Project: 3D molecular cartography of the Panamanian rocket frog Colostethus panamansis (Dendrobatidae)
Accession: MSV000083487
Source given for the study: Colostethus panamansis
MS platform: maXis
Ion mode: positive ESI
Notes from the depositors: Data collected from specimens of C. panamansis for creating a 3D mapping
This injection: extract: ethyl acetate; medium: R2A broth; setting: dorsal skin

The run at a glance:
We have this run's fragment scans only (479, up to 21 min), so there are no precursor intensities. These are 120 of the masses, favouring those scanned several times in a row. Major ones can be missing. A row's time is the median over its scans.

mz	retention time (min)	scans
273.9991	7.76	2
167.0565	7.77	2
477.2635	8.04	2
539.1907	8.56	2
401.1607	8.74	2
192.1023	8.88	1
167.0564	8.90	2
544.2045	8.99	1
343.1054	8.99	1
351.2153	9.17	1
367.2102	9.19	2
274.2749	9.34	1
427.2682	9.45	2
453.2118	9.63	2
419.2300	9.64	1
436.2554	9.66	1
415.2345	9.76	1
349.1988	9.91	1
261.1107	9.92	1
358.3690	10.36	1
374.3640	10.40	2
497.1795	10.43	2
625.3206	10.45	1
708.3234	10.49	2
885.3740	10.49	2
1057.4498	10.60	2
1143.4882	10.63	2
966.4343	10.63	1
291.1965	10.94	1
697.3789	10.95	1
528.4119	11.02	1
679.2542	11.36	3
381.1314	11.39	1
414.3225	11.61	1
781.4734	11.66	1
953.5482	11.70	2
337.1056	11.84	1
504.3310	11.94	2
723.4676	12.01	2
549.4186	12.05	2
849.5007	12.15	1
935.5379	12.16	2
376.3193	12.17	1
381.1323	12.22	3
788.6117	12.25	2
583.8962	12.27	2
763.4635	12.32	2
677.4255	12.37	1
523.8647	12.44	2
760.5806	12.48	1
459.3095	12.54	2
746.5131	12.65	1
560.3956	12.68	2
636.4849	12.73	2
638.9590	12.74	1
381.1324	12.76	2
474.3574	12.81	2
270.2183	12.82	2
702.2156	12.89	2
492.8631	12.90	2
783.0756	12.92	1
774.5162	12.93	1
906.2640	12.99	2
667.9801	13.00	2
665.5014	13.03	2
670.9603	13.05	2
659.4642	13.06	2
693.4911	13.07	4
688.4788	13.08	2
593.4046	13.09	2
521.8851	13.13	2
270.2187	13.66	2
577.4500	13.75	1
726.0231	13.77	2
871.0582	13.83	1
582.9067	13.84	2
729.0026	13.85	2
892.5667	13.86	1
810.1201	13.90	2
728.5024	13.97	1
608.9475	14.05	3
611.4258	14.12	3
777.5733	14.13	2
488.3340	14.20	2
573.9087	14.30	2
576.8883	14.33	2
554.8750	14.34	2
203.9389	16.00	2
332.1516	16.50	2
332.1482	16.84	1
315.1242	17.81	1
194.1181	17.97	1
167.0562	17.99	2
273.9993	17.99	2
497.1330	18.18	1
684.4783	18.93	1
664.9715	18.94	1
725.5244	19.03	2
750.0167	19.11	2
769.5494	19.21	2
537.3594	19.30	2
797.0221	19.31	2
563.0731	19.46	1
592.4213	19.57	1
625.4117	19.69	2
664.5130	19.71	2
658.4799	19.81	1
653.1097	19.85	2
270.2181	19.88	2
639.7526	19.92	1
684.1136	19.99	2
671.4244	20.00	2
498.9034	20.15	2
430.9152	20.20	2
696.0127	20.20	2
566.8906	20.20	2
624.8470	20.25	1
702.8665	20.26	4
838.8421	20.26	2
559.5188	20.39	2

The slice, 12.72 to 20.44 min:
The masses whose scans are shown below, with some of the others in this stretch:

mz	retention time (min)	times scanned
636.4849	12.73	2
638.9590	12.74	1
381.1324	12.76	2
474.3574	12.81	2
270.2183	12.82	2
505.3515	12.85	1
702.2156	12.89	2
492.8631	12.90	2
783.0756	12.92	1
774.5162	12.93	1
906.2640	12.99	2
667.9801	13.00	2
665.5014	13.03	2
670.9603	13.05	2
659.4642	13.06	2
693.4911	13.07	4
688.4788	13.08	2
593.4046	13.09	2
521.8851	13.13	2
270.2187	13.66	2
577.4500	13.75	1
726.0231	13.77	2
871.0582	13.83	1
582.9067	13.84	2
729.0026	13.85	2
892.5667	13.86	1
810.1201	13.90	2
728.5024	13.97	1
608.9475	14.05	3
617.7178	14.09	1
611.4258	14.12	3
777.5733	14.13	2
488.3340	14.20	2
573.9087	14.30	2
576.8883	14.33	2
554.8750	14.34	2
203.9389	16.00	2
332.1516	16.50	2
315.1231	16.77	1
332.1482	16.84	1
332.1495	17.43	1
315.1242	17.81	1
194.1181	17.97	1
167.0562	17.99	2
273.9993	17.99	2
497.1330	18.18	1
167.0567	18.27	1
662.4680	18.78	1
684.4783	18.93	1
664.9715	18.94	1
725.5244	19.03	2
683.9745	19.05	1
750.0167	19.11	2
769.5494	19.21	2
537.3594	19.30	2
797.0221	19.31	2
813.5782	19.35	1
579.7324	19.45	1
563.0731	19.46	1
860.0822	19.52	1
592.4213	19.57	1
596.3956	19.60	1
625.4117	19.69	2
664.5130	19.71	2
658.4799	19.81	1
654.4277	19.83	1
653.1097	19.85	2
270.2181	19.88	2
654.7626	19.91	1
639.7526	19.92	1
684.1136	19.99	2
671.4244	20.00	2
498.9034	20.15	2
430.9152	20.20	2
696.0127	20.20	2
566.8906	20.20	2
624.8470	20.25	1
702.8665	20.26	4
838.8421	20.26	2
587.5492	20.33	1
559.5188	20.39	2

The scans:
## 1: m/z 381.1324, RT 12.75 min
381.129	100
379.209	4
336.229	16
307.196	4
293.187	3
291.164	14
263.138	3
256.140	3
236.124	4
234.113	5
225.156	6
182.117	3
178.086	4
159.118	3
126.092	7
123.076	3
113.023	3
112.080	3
Tentative composition C17H21N2O8+. This spectrum alone may not be enough to confirm it.

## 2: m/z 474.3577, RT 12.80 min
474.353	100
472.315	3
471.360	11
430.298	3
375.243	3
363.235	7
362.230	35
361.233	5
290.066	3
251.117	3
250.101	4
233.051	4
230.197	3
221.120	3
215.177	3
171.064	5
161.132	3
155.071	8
Tentative composition C29H48NO4+. Confidence 0.53.
Annotated peaks:
  155.071: C8H11O3+
  161.132: C12H17+
  171.064: C8H11O4+
  362.230: C21H32NO4+
  430.298: C26H40NO4+ loss of C3H8
  474.353: C29H48NO4+ (precursor)

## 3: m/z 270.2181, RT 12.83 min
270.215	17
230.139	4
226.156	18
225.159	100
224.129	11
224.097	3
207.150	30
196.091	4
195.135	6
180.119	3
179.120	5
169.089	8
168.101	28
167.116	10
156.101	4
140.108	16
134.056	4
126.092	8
Likely formula C14H27N3O2 ([M+H]+, ion C14H28N3O2+). Confidence 0.86.
Annotated peaks:
  126.092: C7H12NO+
  140.108: C8H14NO+
  168.101: C9H14NO2+
  207.150: C12H19N2O+
  225.159: C12H21N2O2+ loss of C2H7N
  226.156: C11H20N3O2+ loss of C3H8
  270.215: C14H28N3O2+ (precursor)

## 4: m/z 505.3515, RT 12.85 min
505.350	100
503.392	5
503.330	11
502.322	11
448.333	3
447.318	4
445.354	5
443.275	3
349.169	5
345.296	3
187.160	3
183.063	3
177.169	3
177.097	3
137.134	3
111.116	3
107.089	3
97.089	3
Small ions: 137.134 C10H17+, 111.116 C8H15+.

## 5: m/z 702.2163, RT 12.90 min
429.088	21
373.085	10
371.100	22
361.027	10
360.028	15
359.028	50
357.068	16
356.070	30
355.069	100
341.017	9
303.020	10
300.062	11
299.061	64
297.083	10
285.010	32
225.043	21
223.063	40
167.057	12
Likely siloxane background ion. Confidence 0.95.

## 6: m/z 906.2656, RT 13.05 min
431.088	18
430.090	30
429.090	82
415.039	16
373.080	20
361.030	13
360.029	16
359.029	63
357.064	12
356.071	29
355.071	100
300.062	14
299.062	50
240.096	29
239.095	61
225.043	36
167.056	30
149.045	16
Likely siloxane background ion. Confidence 0.95.

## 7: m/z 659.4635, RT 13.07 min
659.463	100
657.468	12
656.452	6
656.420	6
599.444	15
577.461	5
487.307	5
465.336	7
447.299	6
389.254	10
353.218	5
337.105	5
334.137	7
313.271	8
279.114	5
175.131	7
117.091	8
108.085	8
Losses from the precursor: C2H4O2 to 599.444.

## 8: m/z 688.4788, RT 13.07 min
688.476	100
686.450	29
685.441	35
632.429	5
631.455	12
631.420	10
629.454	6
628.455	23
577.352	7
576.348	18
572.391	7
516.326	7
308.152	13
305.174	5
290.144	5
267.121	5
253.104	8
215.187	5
Losses from the precursor: C2H4O2 to 628.455.

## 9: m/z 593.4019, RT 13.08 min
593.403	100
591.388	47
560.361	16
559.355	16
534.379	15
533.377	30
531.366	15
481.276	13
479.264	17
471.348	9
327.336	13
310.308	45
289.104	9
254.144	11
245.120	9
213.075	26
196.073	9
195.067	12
Losses from the precursor: C2H4O2 to 533.377.

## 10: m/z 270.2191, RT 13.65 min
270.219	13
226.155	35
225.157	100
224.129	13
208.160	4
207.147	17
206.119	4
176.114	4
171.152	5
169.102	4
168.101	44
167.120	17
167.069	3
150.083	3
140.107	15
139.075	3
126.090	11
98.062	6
Likely formula C14H27N3O2 ([M+H]+, ion C14H28N3O2+). Confidence 0.87.
Annotated peaks:
  98.062: C5H8NO+
  126.090: C7H12NO+
  140.107: C8H14NO+
  167.120: C9H15N2O+
  168.101: C9H14NO2+
  207.147: C12H19N2O+
  225.157: C12H21N2O2+ loss of C2H7N
  226.155: C11H20N3O2+ loss of C3H8
  270.219: C14H28N3O2+ (precursor)

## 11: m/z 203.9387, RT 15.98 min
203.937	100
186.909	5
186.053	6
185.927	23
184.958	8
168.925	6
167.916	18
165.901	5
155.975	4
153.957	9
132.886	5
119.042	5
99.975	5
Likely inorganic or metal-containing ion. This scan alone may not settle the call. Confidence 0.77.

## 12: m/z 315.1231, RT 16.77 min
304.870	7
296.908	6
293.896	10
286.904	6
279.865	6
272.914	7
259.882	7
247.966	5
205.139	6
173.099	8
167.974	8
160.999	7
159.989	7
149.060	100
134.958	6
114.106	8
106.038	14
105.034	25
[M+H]+ of C18H18O5, probably Diethylene glycol dibenzoate, O=C(OCCOCCOC(=O)c1ccccc1)c1ccccc1. Confidence 0.81.
Structure candidates for C18H18O5 [M+H]+, most likely first:
  Diethylene glycol dibenzoate, O=C(OCCOCCOC(=O)c1ccccc1)c1ccccc1, p=0.81
  other, p=0.19
Annotated peaks:
  105.034: C7H5O+ benzoyl
  149.060: C9H9O2+ (*CCOC(=O)c1ccccc1)

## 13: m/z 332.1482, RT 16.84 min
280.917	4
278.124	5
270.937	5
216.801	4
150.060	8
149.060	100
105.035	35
Appears at about the same time as scan 12, and the two masses fit one molecule, C18H18O5, as [M+H]+ there and [M+NH4]+ here. Likely Diethylene glycol dibenzoate, O=C(OCCOCCOC(=O)c1ccccc1)c1ccccc1 or a close isomer (C18H18O5, [M+NH4]+). Confidence 0.88. Class: Benzene and substituted derivatives.
Structure candidates for C18H18O5 [M+NH4]+, most likely first:
  Diethylene glycol dibenzoate, O=C(OCCOCCOC(=O)c1ccccc1)c1ccccc1, p=0.48
  other, p=0.52
Annotated peaks:
  105.035: C7H5O+
  149.060: C9H9O2+

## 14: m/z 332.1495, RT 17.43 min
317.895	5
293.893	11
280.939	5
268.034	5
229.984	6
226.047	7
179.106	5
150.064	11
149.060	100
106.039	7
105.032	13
Tentative composition C18H22NO5+. This ion alone may not settle the call. Confidence 0.80.
Annotated peaks:
  105.032: C7H5O+
  149.060: C9H9O2+
  179.106: C11H15O2+

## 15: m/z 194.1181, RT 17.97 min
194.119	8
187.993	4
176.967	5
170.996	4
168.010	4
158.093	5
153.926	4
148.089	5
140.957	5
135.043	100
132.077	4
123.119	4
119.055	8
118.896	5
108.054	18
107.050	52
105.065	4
Tentative composition C11H16NO2+. This scan alone may not settle the call. Confidence 0.90.
Annotated peaks:
  107.050: C7H7O+ loss of C4H9NO
  135.043: C8H7O2+ loss of C3H9N
  194.119: C11H16NO2+ (precursor)

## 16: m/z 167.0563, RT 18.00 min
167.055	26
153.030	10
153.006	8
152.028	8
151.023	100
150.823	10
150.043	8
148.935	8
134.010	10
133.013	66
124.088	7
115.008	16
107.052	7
Likely formula C5H10O6 ([M+H]+, ion C5H11O6+). This scan alone may not settle the call. Confidence 0.73.
Annotated peaks:
  133.013: C4H5O5+
  151.023: C4H7O6+ loss of CH4
  167.055: C5H11O6+ (precursor)

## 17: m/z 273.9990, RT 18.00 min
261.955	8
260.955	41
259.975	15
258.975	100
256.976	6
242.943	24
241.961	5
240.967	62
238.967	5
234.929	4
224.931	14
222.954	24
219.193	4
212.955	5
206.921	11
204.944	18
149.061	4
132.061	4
Likely inorganic or metal-containing ion. Confidence 0.80.

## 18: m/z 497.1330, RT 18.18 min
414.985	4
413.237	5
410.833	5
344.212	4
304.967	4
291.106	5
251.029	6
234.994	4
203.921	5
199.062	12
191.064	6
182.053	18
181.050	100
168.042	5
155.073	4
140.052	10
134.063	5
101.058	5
Tentative composition C22H25O13+. Confidence 0.58.
Annotated peaks:
  101.058: C5H9O2+
  181.050: C9H9O4+
  199.062: C9H11O5+
  291.106: C12H19O8+

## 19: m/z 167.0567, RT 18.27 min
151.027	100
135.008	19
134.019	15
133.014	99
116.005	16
Tentative composition C5H11O6+. This scan alone may not settle the call. Some main peaks are unassigned, so the spectrum may be mixed.

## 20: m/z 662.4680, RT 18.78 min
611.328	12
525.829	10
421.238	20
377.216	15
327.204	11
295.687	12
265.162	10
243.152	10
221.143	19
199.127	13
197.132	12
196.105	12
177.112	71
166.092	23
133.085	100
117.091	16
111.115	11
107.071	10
Tentative composition C31H68NO13+. Confidence 0.58.
Structure candidates for C31H64O13 [M+NH4]+, most likely first:
  CCCCCCCOCCOCCOCCOCCOCCOCCOCCOCCOCCOCCOCCOCCO, p=0.19
  other, p=0.81
Annotated peaks:
  107.071: C4H11O3+
  111.115: C8H15+
  117.091: C6H13O2+
  133.085: C6H13O3+
  177.112: C8H17O4+
  197.132: C15H17+
  265.162: C12H25O6+
  327.204: C14H31O8+

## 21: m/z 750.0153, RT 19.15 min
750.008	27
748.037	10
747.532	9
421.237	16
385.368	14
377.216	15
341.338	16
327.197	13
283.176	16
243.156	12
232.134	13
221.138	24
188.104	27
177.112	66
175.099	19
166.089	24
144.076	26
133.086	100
Not annotated.

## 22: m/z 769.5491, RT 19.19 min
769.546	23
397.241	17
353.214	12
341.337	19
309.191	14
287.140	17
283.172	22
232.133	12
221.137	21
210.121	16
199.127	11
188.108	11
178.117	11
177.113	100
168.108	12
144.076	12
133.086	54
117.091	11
Unknown.

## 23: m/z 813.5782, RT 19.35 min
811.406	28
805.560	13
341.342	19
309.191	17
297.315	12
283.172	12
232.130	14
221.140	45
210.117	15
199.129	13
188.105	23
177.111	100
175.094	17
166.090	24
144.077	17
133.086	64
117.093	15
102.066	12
No confident match or formula.

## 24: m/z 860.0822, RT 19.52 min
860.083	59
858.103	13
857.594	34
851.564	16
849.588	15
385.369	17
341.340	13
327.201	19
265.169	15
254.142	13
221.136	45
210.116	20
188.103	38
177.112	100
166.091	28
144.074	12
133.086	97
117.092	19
Not annotated.

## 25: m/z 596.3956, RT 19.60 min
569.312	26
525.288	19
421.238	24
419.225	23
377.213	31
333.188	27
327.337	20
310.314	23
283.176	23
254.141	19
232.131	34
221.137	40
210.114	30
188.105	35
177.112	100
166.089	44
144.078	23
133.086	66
Formula candidates: C29H59NO9P+, score 0.12.

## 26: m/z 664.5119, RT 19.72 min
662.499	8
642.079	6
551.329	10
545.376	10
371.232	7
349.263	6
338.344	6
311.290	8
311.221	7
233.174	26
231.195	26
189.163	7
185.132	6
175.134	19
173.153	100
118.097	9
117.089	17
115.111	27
Formula candidates: C39H70NO7+, score 0.48. Small ions: 118.097 C4H12N3O+.

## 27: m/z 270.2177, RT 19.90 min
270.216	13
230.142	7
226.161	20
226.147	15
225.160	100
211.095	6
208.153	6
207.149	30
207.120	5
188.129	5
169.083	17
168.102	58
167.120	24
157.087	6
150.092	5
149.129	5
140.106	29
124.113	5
Tentative composition C14H28N3O2+. Confidence 0.86.
Annotated peaks:
  124.113: C8H14N+
  140.106: C8H14NO+
  149.129: C6H17N2O2+
  168.102: C9H14NO2+
  207.149: C12H19N2O+
  225.160: C12H21N2O2+ loss of C2H7N
  270.216: C14H28N3O2+ (precursor)

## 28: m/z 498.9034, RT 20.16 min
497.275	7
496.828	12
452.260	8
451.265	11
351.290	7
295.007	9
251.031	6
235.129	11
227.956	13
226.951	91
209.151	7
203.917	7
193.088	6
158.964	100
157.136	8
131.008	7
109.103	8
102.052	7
Likely salt cluster ion. This scan alone may not settle the call. Confidence 0.74.

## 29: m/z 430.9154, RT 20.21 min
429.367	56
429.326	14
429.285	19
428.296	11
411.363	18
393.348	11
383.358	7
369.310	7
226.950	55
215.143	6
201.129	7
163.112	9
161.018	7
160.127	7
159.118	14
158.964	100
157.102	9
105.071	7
Likely salt cluster ion. This scan alone may not settle the call. Confidence 0.62.

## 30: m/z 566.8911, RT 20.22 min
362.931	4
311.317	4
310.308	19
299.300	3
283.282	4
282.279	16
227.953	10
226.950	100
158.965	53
Likely salt cluster ion. Confidence 0.86.

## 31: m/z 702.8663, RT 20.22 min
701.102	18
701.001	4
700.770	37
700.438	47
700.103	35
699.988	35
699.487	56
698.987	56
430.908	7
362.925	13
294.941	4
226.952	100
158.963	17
Likely salt cluster ion. This scan alone may not settle the call. Confidence 0.63.

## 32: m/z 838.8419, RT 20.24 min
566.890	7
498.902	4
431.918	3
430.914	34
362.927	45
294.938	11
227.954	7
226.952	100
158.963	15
Likely salt cluster ion. Confidence 0.89.

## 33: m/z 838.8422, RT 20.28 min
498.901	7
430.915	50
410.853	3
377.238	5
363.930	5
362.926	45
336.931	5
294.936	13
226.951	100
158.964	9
Likely salt cluster ion. Confidence 0.89.

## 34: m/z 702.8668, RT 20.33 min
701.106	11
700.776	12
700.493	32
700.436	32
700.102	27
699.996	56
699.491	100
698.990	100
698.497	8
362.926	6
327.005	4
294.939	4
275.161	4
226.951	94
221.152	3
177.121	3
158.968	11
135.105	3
Likely salt cluster ion. This scan alone may not settle the call. Confidence 0.59.

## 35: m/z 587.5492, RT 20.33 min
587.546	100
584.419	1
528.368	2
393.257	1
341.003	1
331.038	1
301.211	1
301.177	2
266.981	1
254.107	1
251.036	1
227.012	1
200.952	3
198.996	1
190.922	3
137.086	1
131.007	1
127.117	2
The ion is C36H72N2NaO2+. This ion alone may not settle the call.

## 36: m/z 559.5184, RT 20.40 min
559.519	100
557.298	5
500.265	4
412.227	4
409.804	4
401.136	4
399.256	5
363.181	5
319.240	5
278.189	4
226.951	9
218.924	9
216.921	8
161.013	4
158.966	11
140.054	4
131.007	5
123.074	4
Tentative composition C34H68N2NaO2+. This ion alone may not settle the call.

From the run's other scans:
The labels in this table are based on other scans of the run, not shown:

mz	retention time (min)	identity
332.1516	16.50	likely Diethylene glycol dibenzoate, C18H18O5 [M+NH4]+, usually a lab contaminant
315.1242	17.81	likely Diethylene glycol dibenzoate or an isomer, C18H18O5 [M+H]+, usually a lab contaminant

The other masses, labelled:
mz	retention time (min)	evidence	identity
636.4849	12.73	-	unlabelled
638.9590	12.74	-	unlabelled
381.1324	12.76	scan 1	tentatively C17H21N2O8+
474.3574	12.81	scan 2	tentatively C29H48NO4+
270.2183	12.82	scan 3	probably C14H27N3O2 [M+H]+
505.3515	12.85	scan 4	unlabelled
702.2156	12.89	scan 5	probably a siloxane background ion
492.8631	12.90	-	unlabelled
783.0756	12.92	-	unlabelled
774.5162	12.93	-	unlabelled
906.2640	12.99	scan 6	probably a siloxane background ion
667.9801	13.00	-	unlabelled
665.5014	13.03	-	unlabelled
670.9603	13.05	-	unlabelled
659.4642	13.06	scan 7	unlabelled
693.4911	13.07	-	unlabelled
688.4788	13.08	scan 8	unlabelled
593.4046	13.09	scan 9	unlabelled
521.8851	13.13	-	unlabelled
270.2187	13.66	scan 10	probably C14H27N3O2 [M+H]+
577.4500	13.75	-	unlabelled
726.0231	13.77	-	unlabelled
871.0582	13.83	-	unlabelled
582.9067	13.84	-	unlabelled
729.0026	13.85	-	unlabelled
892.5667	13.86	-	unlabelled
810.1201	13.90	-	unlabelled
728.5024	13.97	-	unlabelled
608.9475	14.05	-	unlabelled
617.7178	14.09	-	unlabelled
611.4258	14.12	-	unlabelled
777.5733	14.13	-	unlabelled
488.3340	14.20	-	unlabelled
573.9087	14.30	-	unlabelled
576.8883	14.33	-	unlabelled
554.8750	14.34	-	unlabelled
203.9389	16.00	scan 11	probably an inorganic or metal-containing ion
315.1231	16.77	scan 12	likely Diethylene glycol dibenzoate, C18H18O5 [M+H]+, usually a lab contaminant
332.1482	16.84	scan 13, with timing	probably [M+NH4]+ of the molecule that gives 315.1231 (likely Diethylene glycol dibenzoate), usually a lab contaminant
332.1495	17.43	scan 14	tentatively C18H22NO5+
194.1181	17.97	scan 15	tentatively C11H16NO2+
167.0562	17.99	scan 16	probably C5H10O6 [M+H]+
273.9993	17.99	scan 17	probably an inorganic or metal-containing ion
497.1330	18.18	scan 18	tentatively C22H25O13+
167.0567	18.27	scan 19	tentatively C5H11O6+ (the spectrum may be mixed)
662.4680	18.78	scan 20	tentatively C31H68NO13+
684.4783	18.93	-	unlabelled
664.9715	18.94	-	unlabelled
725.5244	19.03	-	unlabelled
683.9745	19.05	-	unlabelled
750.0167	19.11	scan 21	unlabelled
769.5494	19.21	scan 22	unlabelled
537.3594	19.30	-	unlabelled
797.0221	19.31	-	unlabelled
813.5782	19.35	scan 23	unlabelled
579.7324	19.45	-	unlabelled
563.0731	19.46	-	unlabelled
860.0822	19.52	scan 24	unlabelled
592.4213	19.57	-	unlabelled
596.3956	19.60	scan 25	unlabelled
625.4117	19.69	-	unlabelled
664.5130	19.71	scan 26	unlabelled
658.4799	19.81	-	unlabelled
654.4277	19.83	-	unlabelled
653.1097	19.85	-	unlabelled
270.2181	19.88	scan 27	tentatively C14H28N3O2+
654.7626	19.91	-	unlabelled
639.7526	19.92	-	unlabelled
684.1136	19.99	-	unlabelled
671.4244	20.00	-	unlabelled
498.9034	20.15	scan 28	probably a salt cluster ion
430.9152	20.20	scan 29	probably a salt cluster ion
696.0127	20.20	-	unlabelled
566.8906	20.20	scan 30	probably a salt cluster ion
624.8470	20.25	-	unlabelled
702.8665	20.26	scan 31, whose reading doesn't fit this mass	unlabelled
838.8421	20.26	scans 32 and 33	probably a salt cluster ion
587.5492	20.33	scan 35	probably C36H72N2NaO2+
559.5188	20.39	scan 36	tentatively C34H68N2NaO2+

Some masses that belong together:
- At 16.77 min, 2 masses probably come from one molecule, likely Diethylene glycol dibenzoate (C18H18O5), usually a lab contaminant: 315.1231 [M+H]+ and 332.1482 [M+NH4]+.